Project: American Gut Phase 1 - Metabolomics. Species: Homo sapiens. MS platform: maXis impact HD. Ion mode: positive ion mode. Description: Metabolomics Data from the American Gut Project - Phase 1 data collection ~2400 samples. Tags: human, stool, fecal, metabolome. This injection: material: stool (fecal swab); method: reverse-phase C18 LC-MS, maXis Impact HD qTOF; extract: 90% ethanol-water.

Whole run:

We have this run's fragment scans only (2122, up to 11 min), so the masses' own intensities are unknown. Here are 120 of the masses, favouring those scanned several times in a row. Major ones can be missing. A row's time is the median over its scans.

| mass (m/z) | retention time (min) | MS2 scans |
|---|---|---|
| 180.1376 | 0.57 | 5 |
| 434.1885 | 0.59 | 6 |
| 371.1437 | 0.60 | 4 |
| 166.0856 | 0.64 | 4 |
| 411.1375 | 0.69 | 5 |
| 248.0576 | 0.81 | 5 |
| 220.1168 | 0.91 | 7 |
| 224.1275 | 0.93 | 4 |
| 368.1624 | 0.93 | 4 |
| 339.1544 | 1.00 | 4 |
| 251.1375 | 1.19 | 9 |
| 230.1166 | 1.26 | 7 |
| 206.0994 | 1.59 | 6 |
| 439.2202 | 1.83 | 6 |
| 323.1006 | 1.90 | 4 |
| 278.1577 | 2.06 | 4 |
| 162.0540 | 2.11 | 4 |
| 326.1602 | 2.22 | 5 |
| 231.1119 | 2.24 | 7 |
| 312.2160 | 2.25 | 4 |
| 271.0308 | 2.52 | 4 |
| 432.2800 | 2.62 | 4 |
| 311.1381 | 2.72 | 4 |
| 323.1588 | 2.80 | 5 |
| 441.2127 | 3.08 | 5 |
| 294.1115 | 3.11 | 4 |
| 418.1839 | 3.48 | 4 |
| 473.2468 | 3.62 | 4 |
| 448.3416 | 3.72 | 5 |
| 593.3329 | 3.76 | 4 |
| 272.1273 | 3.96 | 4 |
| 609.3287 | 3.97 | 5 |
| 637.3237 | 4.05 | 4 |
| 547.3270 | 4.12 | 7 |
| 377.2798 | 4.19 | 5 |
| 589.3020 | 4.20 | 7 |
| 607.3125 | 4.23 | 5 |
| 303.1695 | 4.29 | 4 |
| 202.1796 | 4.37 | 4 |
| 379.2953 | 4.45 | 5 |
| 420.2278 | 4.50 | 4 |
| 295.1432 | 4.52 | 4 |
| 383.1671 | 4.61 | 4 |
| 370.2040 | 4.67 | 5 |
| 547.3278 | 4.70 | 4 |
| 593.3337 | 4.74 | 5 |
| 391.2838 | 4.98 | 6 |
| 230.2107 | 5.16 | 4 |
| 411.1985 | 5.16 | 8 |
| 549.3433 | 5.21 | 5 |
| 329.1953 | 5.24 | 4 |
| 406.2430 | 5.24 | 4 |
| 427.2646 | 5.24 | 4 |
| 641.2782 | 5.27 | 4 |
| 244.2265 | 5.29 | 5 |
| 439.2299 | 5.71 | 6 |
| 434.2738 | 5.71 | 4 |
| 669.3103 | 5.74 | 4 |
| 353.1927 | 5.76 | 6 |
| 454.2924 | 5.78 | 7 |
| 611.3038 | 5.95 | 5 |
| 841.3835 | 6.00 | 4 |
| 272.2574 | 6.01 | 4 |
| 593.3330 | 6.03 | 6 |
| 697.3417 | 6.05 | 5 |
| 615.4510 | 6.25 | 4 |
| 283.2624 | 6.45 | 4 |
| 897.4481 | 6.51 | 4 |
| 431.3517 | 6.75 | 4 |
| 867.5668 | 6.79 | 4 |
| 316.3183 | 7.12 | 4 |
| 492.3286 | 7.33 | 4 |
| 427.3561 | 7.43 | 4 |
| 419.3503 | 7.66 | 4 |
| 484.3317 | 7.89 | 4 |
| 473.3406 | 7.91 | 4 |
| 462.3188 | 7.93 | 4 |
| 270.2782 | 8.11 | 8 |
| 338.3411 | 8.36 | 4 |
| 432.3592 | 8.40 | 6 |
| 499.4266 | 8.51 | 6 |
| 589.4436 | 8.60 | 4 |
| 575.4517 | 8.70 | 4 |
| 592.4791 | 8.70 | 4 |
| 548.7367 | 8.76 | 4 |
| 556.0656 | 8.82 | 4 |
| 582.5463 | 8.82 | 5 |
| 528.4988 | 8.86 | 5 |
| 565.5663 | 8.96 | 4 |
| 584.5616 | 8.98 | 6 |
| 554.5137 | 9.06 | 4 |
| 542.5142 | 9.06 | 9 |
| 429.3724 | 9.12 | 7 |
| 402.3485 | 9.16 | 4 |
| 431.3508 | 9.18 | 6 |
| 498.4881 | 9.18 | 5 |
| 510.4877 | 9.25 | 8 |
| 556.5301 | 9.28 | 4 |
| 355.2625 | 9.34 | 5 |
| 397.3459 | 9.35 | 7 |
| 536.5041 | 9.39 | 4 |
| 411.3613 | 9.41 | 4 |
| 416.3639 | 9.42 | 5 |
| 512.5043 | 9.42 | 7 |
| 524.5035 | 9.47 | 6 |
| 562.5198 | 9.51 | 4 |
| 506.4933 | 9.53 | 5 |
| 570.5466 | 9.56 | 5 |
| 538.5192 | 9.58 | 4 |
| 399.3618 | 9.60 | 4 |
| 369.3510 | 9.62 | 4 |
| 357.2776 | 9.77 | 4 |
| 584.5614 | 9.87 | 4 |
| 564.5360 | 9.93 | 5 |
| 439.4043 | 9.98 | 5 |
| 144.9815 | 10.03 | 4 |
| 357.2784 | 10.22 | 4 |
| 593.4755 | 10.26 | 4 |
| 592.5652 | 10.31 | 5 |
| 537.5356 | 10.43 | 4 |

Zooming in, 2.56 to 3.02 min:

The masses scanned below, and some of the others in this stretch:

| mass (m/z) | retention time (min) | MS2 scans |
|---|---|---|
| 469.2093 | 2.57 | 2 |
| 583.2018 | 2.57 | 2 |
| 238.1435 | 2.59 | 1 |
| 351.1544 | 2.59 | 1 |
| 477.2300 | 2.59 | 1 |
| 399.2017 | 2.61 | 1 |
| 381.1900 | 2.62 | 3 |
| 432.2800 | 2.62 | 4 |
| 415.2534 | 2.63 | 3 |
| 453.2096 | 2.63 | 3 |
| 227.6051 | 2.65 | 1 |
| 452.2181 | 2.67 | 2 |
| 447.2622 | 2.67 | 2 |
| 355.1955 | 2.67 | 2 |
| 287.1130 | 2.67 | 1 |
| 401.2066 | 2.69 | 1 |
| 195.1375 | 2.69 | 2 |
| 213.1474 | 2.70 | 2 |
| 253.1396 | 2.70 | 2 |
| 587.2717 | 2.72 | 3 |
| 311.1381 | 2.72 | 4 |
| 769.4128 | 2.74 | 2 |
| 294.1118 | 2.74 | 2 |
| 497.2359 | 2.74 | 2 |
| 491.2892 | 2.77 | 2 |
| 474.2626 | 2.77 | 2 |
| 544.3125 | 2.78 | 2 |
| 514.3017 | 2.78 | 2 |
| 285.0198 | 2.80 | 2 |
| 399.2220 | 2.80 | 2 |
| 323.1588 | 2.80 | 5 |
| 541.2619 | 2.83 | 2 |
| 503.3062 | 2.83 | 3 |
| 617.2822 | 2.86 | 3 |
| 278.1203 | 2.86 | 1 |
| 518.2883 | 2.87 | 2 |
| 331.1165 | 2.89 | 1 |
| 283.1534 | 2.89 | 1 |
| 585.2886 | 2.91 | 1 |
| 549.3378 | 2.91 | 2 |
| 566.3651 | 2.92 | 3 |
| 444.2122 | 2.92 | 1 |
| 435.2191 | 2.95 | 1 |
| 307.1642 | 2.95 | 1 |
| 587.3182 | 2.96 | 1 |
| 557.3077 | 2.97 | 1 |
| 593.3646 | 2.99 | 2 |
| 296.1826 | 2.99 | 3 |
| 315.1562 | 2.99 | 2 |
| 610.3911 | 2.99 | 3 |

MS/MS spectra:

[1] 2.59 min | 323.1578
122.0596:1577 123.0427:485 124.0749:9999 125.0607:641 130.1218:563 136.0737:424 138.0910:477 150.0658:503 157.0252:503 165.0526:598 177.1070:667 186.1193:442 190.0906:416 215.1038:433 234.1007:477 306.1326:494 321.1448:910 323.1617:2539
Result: Ion formula probably C16H23N2O5+. A better scan would help confirm this. Estimated probability 0.74.
Annotated peaks: 122.0596 C7H8NO+; 123.0427 C7H7O2+; 124.0749 C7H10NO+; 130.1218 C7H16NO+; 138.0910 C8H12NO+; 157.0252 C5H5N2O4+; 306.1326 C16H20NO5+ loss of NH3; 323.1617 precursor

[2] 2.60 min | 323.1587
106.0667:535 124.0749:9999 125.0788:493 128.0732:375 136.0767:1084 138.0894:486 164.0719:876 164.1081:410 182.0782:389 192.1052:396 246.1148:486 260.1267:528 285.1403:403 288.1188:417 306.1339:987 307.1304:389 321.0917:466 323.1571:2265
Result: Ion formula probably C16H23N2O5+. A better scan would help confirm this. Estimated probability 0.79.
Annotated peaks: 124.0749 C7H10NO+; 260.1267 C15H18NO3+ loss of CH5NO2; 306.1339 C16H20NO5+ loss of NH3; 323.1571 precursor

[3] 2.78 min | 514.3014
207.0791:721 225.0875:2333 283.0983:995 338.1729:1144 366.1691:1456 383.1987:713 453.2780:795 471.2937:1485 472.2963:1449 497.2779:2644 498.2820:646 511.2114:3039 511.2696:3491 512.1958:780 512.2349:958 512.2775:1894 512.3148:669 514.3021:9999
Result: Losses from the precursor: HNCO to 471.2937.

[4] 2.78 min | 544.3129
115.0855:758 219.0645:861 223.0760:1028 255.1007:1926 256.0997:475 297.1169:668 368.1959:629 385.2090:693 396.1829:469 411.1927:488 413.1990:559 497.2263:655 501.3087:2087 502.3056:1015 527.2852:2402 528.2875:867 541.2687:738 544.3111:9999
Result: Tentative formulas, best first: C28H42N5O6+, score 0.12; C33H42N3O4+, score 0.08. Losses from the precursor: NH3 to 527.2852, HNCO to 501.3087. By mass alone: 115.0855 C5H11N2O+.

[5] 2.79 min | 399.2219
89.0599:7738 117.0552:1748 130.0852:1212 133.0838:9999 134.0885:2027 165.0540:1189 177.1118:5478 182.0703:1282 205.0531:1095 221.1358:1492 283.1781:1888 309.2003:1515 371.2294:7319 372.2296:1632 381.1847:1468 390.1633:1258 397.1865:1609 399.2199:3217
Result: By mass alone: 89.0599 C4H9O2+. Often a marker: 89.0599 (polyethylene glycol unit); isomers are possible.

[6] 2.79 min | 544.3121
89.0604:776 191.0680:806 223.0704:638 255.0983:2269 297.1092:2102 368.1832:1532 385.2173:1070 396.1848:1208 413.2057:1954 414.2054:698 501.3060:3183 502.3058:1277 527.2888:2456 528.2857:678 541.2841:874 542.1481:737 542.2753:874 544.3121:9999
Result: Losses from the precursor: HNCO to 501.3060. By mass alone: 89.0604 C4H9O2+. Often a marker: 89.0604 (polyethylene glycol unit); isomers are possible.

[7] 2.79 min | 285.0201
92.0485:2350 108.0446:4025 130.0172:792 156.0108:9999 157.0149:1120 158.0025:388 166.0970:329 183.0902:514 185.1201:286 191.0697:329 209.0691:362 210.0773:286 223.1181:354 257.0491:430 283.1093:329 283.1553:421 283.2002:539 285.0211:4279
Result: Likely Sulfachloropyridazine, Nc1ccc(S(=O)(=O)Nc2ccc(Cl)nn2)cc1 (C10H9ClN4O2S, [M+H]+). Estimated probability 0.87. Likely class: Benzene and substituted derivatives.
Candidates for C10H9ClN4O2S [M+H]+, with the chance of each: 0.87 Sulfachloropyridazine, Nc1ccc(S(=O)(=O)Nc2ccc(Cl)nn2)cc1; 0.04 Sulfaclozine, Nc1ccc(S(=O)(=O)Nc2cncc(Cl)n2)cc1; 0.09 other
Annotated peaks: 92.0485 C6H6N+; 108.0446 C6H6NO+; 130.0172 C4H5ClN3+; 156.0108 C6H6NO2S+; 285.0211 precursor

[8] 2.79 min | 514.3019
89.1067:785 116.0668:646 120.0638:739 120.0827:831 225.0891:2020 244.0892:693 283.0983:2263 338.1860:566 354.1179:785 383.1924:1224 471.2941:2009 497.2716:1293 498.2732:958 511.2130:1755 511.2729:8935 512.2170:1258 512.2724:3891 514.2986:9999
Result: Losses from the precursor: NH3 to 497.2716, HNCO to 471.2941. By mass alone: 89.1067 C4H13N2+.

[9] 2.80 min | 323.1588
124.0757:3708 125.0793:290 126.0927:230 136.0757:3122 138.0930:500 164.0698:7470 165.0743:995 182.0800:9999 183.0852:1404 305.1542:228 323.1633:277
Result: Ion formula probably C16H23N2O5+. Estimated probability 0.51.
Annotated peaks: 124.0757 C7H10NO+; 136.0757 C8H10NO+; 164.0698 C9H10NO2+; 182.0800 C9H12NO3+

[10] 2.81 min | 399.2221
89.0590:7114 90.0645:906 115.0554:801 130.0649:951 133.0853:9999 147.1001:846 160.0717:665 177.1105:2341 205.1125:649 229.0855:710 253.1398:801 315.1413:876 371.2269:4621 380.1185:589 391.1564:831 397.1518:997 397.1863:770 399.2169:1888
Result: Likely formula C17H34O10 ([M+H]+, ion C17H35O10+). A better scan would help confirm this. Estimated probability 0.79.
Candidates for C17H34O10 [M+H]+, with the chance of each: 0.31 O=C(O)CCOCCOCCOCCOCCOCCOCCOCCO; 0.04 COC(=O)COCCOCCOCCOCCOCCOCCOCCO; 0.65 other
Annotated peaks: 89.0590 C4H9O2+; 133.0853 C6H13O3+; 147.1001 C7H15O3+; 177.1105 C8H17O4+; 315.1413 C15H23O7+; 371.2269 C16H35O9+ loss of CO; 399.2169 precursor

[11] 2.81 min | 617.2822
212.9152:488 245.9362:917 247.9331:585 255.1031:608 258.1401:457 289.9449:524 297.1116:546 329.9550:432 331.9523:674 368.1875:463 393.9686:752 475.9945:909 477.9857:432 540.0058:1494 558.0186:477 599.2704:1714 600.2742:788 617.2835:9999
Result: Losses from the precursor: H2O to 599.2704.

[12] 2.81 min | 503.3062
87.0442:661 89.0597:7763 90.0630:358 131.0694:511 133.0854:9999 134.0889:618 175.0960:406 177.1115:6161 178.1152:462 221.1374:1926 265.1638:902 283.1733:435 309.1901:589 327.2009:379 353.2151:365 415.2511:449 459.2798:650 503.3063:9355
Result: [M+H]+ of undecaethylene glycol (C22H46O12); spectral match. OCCOCCOCCOCCOCCOCCOCCOCCOCCOCCOCCO.
Annotated peaks: 87.0442 C4H7O2+; 89.0597 C4H9O2+; 131.0694 C6H11O3+; 133.0854 C6H13O3+; 175.0960 C8H15O4+; 177.1115 C8H17O4+; 221.1374 C10H21O5+; 265.1638 C12H25O6+; 283.1733 C12H27O7+; 327.2009 C14H31O8+; 503.3063 precursor

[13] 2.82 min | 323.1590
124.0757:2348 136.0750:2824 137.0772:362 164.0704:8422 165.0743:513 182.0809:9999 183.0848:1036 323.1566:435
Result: Ion formula probably C16H23N2O5+. Estimated probability 0.51.
Annotated peaks: 124.0757 C7H10NO+; 136.0750 C8H10NO+; 164.0704 C9H10NO2+; 182.0809 C9H12NO3+; 323.1566 precursor

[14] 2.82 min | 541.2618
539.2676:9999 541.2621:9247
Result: Appears at about the same time as scan 12, and together they fit one molecule, C22H46O12, as [M+H]+ there and [M+K]+ here. That would make the ion C22H46KO12+.

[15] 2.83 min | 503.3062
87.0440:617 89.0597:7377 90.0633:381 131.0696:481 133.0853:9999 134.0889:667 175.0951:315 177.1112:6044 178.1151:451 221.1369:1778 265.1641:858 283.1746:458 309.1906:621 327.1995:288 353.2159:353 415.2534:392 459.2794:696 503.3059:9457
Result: undecaethylene glycol, C22H46O12, [M+H]+, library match (level 2). SMILES OCCOCCOCCOCCOCCOCCOCCOCCOCCOCCOCCO.
Annotated peaks: 87.0440 C4H7O2+; 89.0597 C4H9O2+; 131.0696 C6H11O3+; 133.0853 C6H13O3+; 175.0951 C8H15O4+; 177.1112 C8H17O4+; 221.1369 C10H21O5+; 265.1641 C12H25O6+; 283.1746 C12H27O7+; 327.1995 C14H31O8+; 503.3059 precursor

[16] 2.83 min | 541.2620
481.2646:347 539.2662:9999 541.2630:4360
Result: Appears at about the same time as scan 12, and the two masses fit one molecule, C22H46O12, as [M+H]+ there and [M+K]+ here. The ion is then C22H46KO12+.

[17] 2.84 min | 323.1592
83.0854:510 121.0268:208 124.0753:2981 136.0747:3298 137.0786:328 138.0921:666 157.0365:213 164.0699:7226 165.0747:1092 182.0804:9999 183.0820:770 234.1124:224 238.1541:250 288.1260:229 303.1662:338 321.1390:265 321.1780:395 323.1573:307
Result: Ion formula probably C16H23N2O5+. Estimated probability 0.51.
Annotated peaks: 83.0854 C6H11+; 124.0753 C7H10NO+; 136.0747 C8H10NO+; 138.0921 C8H12NO+; 164.0699 C9H10NO2+; 182.0804 C9H12NO3+; 323.1573 precursor

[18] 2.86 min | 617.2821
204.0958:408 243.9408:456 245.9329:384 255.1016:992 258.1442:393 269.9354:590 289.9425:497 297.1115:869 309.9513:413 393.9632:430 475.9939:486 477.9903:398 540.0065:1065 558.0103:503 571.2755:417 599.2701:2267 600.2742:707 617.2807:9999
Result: Losses from the precursor: H2O to 599.2701, CH2O2 to 571.2755.

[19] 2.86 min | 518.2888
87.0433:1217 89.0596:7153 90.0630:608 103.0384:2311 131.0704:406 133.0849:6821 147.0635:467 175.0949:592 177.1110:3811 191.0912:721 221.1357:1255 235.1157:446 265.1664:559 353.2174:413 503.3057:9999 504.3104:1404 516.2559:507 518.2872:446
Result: By mass alone: 103.0384 C4H7O3+, 89.0596 C4H9O2+, 87.0433 C4H7O2+. Often a marker: 89.0596 (polyethylene glycol unit); isomers are possible.

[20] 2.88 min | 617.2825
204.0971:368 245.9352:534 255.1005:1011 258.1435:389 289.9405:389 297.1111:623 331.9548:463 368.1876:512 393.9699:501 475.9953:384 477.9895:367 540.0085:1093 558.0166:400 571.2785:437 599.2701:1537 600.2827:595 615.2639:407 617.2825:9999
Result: Losses from the precursor: H2O to 599.2701, CH2O2 to 571.2785.

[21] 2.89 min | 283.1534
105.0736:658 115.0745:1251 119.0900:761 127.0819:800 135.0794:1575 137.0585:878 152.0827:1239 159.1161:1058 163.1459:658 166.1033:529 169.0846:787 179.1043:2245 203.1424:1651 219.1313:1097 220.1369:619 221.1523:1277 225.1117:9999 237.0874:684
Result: Ion formula probably C15H23O5+. Estimated probability 0.65.
Annotated peaks: 115.0745 C6H11O2+; 135.0794 C9H11O+; 137.0585 C8H9O2+; 159.1161 C12H15+; 169.0846 C9H13O3+; 203.1424 C14H19O+ loss of CH4O4; 221.1523 C14H21O2+ loss of CH2O3; 225.1117 C12H17O4+ loss of C3H6O

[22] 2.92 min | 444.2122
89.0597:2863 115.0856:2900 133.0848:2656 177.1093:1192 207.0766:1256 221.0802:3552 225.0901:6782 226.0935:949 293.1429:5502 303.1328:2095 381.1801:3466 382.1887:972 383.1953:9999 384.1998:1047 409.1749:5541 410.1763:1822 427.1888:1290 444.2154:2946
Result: Losses from the precursor: H2O + NH3 to 409.1749. By mass alone: 115.0856 C5H11N2O+, 89.0597 C4H9O2+. Often a marker: 89.0597 (polyethylene glycol unit); isomers are possible.

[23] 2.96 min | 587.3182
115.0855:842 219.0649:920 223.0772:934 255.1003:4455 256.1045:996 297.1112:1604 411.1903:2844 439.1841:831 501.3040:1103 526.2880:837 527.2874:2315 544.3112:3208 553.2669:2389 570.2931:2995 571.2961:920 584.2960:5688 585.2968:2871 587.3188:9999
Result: Tentative formulas, best first: C29H51N2O6S2+, score 0.15; C29H43N6O7+, score 0.12. Losses from the precursor: NH3 to 570.2931, HNCO to 544.3112. By mass alone: 115.0855 C5H11N2O+.

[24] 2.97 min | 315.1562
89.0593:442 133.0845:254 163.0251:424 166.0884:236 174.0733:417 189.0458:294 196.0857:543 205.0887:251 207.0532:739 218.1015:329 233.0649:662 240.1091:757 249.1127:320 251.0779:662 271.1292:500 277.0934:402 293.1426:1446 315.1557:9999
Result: By mass alone: 89.0593 C4H9O2+. Often a marker: 89.0593 (polyethylene glycol unit); isomers are possible.

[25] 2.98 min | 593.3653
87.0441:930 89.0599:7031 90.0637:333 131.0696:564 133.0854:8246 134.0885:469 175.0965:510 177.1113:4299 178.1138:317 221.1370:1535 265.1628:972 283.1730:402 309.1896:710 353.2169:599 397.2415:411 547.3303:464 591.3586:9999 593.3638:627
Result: By mass alone: 89.0599 C4H9O2+, 87.0441 C4H7O2+. Often a marker: 89.0599 (polyethylene glycol unit); isomers are possible.

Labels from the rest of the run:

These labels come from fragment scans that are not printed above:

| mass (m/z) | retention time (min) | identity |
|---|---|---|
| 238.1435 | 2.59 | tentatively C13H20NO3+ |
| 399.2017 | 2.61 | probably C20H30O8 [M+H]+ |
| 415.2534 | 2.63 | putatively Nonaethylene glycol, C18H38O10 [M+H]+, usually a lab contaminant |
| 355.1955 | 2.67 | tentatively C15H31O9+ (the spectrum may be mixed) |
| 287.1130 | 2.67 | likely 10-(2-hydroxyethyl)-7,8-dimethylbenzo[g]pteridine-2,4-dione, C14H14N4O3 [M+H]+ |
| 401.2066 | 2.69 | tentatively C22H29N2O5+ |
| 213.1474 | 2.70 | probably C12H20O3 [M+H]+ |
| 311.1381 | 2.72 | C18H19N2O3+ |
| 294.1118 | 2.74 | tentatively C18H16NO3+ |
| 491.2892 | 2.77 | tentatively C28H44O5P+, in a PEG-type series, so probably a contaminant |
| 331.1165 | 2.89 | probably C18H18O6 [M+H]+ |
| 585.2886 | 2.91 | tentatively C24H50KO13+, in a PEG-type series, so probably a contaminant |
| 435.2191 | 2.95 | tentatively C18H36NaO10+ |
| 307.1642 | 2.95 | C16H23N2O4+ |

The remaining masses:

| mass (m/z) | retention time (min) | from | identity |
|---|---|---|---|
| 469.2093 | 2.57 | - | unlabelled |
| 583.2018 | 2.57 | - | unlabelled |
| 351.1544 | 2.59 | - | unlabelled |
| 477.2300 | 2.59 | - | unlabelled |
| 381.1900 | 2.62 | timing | probably [M+H-H2O]+ of the molecule that gives 399.2017 (C20H30O8) |
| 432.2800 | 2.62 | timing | probably [M+NH4]+ of the molecule that gives 415.2534 (putatively Nonaethylene glycol), usually a lab contaminant |
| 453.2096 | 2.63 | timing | probably [M+K]+ of the molecule that gives 415.2534 (putatively Nonaethylene glycol), usually a lab contaminant |
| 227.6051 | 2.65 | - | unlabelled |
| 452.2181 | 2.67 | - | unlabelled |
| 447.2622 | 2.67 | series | likely an ethoxylated polymer, one of a series 44.026 Da apart in neutral mass |
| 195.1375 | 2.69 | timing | probably [M+H-H2O]+ of the molecule that gives 213.1474 (C12H20O3) |
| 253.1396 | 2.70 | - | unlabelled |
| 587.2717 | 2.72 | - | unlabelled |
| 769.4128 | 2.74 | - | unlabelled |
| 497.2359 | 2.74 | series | likely an ethoxylated polymer, one of a series 44.026 Da apart in neutral mass |
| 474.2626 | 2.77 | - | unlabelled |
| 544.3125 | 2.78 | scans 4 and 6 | unlabelled |
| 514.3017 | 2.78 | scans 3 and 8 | unlabelled |
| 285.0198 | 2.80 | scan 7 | likely Sulfachloropyridazine, C10H9ClN4O2S [M+H]+, often an added standard |
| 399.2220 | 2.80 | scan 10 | probably C17H34O10 [M+H]+ |
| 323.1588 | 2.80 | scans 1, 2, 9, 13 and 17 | tentatively C16H23N2O5+ |
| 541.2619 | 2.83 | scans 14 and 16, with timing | probably [M+K]+ of the molecule that gives 503.3062 (putatively undecaethylene glycol), usually a lab contaminant |
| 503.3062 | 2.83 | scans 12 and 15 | putatively undecaethylene glycol, C22H46O12 [M+H]+, usually a lab contaminant |
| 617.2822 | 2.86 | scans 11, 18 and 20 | unlabelled |
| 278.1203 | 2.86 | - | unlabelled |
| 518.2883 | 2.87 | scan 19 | unlabelled |
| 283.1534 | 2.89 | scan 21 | tentatively C15H23O5+ |
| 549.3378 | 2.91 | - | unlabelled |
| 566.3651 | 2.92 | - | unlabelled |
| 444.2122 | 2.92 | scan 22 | unlabelled |
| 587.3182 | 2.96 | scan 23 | unlabelled |
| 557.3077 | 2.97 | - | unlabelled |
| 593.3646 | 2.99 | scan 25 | unlabelled |
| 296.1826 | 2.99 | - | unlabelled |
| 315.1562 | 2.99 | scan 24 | unlabelled |
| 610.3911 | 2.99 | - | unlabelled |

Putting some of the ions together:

- At 2.61 min, 2 masses probably come from one molecule, C20H30O8: 399.2017 [M+H]+ and 381.1900 [M+H-H2O]+.
- At 2.63 min, 3 masses probably come from one molecule, putatively Nonaethylene glycol (C18H38O10), usually a lab contaminant: 415.2534 [M+H]+, 432.2800 [M+NH4]+ and 453.2096 [M+K]+.
- At 2.70 min, 2 masses probably come from one molecule, C12H20O3: 213.1474 [M+H]+ and 195.1375 [M+H-H2O]+.
- At 2.83 min, 2 masses probably come from one molecule, putatively undecaethylene glycol (C22H46O12), usually a lab contaminant: 503.3062 [M+H]+ and 541.2619 [M+K]+.